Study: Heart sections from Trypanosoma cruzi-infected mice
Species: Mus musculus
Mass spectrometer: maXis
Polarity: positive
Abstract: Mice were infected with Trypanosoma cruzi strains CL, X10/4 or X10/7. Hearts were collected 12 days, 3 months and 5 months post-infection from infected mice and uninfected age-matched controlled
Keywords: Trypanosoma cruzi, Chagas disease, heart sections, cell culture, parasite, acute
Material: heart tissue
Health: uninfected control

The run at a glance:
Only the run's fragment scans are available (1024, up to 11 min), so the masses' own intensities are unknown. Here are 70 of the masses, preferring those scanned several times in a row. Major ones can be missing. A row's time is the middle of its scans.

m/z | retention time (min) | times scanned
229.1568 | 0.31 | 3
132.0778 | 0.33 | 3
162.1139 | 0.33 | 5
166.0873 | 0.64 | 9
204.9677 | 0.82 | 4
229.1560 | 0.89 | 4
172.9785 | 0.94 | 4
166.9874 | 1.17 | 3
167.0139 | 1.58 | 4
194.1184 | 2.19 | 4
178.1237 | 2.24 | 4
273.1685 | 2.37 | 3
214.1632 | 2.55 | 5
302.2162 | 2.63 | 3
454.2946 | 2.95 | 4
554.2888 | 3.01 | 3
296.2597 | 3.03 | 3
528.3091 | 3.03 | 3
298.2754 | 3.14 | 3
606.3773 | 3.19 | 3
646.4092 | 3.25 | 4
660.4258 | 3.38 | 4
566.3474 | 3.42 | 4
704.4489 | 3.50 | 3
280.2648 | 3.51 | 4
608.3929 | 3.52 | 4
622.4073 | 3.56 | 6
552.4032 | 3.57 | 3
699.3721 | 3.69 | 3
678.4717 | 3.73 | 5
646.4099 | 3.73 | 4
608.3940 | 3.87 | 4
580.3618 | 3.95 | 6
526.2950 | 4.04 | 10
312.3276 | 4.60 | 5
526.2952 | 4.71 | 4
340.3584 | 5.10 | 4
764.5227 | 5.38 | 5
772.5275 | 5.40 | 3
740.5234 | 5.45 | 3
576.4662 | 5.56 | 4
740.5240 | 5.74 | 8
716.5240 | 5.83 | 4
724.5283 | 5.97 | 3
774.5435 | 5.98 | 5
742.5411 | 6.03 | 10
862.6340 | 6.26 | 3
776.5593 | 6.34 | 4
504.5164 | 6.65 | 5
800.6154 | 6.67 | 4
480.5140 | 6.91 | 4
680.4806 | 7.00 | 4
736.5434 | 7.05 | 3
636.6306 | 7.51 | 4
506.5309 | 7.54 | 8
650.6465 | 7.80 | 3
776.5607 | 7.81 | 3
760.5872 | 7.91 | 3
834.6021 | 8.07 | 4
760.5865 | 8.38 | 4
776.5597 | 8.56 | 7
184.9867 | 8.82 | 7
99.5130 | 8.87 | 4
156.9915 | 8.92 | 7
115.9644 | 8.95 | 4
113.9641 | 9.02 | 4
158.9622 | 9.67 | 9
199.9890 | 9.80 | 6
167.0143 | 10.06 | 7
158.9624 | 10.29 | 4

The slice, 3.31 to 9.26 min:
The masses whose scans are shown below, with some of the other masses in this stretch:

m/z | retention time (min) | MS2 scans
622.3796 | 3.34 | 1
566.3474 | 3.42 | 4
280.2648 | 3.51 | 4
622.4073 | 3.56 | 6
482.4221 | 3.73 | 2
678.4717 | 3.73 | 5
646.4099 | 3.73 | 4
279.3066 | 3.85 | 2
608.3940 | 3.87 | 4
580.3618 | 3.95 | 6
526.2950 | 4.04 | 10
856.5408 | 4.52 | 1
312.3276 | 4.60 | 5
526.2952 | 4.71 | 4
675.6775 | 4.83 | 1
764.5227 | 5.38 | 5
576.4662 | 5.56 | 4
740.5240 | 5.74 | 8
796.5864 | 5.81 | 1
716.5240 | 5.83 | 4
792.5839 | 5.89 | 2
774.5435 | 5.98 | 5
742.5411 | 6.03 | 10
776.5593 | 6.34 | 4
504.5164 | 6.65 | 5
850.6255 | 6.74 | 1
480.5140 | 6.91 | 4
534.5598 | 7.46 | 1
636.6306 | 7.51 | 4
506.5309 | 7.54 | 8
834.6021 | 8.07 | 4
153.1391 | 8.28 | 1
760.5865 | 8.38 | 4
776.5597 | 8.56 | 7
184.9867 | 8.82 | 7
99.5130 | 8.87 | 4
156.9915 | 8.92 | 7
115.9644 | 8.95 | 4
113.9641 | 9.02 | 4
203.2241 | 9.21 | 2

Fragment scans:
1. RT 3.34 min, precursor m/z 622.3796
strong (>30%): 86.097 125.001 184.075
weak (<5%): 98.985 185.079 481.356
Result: Likely formula C30H56NO10P ([M+H]+, ion C30H57NO10P+). Class: Glycerophospholipids.
Annotated peaks: m/z 481.356 C28H49O6+; m/z 98.985 H4O4P+; m/z 86.097 C5H12N+

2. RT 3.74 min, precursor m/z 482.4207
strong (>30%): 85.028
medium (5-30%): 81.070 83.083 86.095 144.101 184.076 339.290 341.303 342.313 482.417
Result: The ion is C29H56NO4+. Class: Fatty Acyls. This scan alone may not settle the call.
Annotated peaks: m/z 482.417 C29H56NO4+ (precursor); m/z 341.303 C21H41O3+; m/z 339.290 C21H39O3+; m/z 144.101 C7H14NO2+; m/z 86.095 C5H12N+; m/z 85.028 C4H5O2+; m/z 81.070 C6H9+

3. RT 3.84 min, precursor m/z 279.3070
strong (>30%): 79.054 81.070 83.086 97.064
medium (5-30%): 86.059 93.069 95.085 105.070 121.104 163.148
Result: Fragments with one fitting formula: 83.086 C6H11+. No confident formula. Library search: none.

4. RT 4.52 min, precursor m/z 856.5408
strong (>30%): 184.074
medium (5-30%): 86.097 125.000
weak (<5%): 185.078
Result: Ion formula probably C43H80NNaO12P+. This ion alone may not settle the call.
Annotated peaks: m/z 86.097 C5H12N+

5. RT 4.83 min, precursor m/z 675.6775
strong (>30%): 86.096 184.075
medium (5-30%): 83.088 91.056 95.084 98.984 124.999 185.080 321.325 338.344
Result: Candidate ion formulas, none certain: C44H87N2O2+ 0.68. Under C44H87N2O2+: fragments: 338.344 C22H44NO+, 321.325 C21H41N2+, 95.084 C7H11+, 91.056 C7H7+, 86.096 C5H12N+, 83.088 C6H11+. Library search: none.

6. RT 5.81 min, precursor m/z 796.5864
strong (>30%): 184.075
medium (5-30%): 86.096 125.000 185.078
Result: Ion formula probably C45H83NO8P+. Class: Glycerophospholipids. This scan alone may not settle the call.
Annotated peaks: m/z 86.096 C5H12N+

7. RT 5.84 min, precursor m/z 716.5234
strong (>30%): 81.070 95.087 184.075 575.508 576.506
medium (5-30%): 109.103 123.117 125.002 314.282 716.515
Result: The ion is C39H75NO8P+. This scan alone may not settle the call.
Annotated peaks: m/z 575.508 C37H67O4+; m/z 123.117 C9H15+; m/z 109.103 C8H13+; m/z 95.087 C7H11+; m/z 81.070 C6H9+

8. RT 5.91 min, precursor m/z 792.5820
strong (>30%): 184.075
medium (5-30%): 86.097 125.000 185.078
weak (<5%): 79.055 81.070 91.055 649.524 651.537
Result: Likely the lipid PC O-38:6 (C46H82NO7P, [M+H]+).
Annotated peaks: m/z 86.097 C5H12N+; m/z 81.070 C6H9+; m/z 79.055 C6H7+

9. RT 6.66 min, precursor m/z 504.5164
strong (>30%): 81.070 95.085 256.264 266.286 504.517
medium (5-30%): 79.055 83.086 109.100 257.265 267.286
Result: [M+H]+ of C34H65NO; a weak lead is N-[(9Z,12Z)-octadeca-9,12-dienyl]hexadecanamide, CCCCCC=CCC=CCCCCCCCCNC(=O)CCCCCCCCCCCCCCC or something close to it.
Annotated peaks: m/z 504.517 C34H66NO+ (precursor); m/z 266.286 C18H36N+; m/z 256.264 C16H34NO+; m/z 109.100 C8H13+; m/z 95.085 C7H11+; m/z 83.086 C6H11+; m/z 81.070 C6H9+; m/z 79.055 C6H7+

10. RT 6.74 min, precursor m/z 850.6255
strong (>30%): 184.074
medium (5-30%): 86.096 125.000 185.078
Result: Ion formula probably C49H87NO8P+.

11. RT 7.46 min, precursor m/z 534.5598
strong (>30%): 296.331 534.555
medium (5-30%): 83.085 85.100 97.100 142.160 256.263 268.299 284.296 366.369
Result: Candidate ion formulas, none certain: C36H72NO+ 0.67. Under C36H72NO+: fragment formulas: 296.331 C20H42N+, 284.296 C18H38NO+, 268.299 C18H38N+, 256.263 C16H34NO+, 142.160 C9H20N+, 97.100 C7H13+, 85.100 C6H13+, 83.085 C6H11+. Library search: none.

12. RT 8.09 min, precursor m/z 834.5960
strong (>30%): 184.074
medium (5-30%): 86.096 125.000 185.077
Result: A weak lead: PC 36:2;O3, C44H84NO11P, [M+H]+.
Annotated peaks: m/z 86.096 C5H12N+

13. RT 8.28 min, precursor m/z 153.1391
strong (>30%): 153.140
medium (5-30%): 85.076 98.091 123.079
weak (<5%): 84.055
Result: The ion is C9H17N2+. This scan alone may not settle the call.

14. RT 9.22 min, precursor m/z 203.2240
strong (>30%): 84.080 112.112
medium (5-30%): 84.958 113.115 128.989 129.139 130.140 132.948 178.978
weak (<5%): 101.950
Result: Likely Spermine, NCCCNCCCCNCCCN or a close isomer (C10H26N4, [M+H]+). Class: Organonitrogen compounds.
Annotated peaks: m/z 129.139 C7H17N2+ loss of C3H10N2; m/z 84.080 C5H10N+
Chance of each structure for C10H26N4 [M+H]+: Spermine, NCCCNCCCCNCCCN: 0.42; something else: 0.58

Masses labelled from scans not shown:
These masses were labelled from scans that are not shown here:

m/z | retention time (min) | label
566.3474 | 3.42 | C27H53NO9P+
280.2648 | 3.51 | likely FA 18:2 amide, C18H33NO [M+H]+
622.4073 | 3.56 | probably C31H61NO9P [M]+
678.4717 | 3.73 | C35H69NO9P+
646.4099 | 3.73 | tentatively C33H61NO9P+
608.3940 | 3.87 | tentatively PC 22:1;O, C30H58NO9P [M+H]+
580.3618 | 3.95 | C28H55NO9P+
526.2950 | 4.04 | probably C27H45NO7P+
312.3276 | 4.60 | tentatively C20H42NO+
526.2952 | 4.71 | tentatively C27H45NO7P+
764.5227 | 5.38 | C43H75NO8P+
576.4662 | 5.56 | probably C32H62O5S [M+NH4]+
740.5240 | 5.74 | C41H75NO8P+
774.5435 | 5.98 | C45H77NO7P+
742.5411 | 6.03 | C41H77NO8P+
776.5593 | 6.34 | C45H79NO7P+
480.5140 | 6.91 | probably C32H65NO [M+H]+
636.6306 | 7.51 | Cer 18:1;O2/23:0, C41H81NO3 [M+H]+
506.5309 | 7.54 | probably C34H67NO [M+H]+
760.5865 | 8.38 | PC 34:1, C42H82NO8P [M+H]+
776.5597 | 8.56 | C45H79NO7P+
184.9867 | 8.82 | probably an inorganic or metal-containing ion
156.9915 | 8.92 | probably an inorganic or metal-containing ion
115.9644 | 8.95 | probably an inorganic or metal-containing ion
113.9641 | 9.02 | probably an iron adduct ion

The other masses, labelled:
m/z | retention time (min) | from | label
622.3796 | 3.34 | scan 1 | probably C30H56NO10P [M+H]+
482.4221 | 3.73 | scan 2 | probably C29H56NO4+
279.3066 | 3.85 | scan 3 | unlabelled
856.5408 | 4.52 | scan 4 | tentatively C43H80NNaO12P+
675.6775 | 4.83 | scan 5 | unlabelled
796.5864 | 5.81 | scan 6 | tentatively C45H83NO8P+
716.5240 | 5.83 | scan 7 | probably C39H75NO8P+
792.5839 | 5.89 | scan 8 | likely PC O-38:6, C46H82NO7P [M+H]+
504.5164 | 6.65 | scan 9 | tentatively N-[(9Z,12Z)-octadeca-9,12-dienyl]hexadecanamide or an isomer, C34H65NO [M+H]+
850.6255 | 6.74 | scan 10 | perhaps an isotope peak of C49H87NO8P+
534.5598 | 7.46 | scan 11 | unlabelled
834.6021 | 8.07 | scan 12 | tentatively PC 36:2;O3, C44H84NO11P [M+H]+
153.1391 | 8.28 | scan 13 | probably C9H17N2+
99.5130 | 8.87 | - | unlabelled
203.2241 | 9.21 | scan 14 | likely Spermine or an isomer, C10H26N4 [M+H]+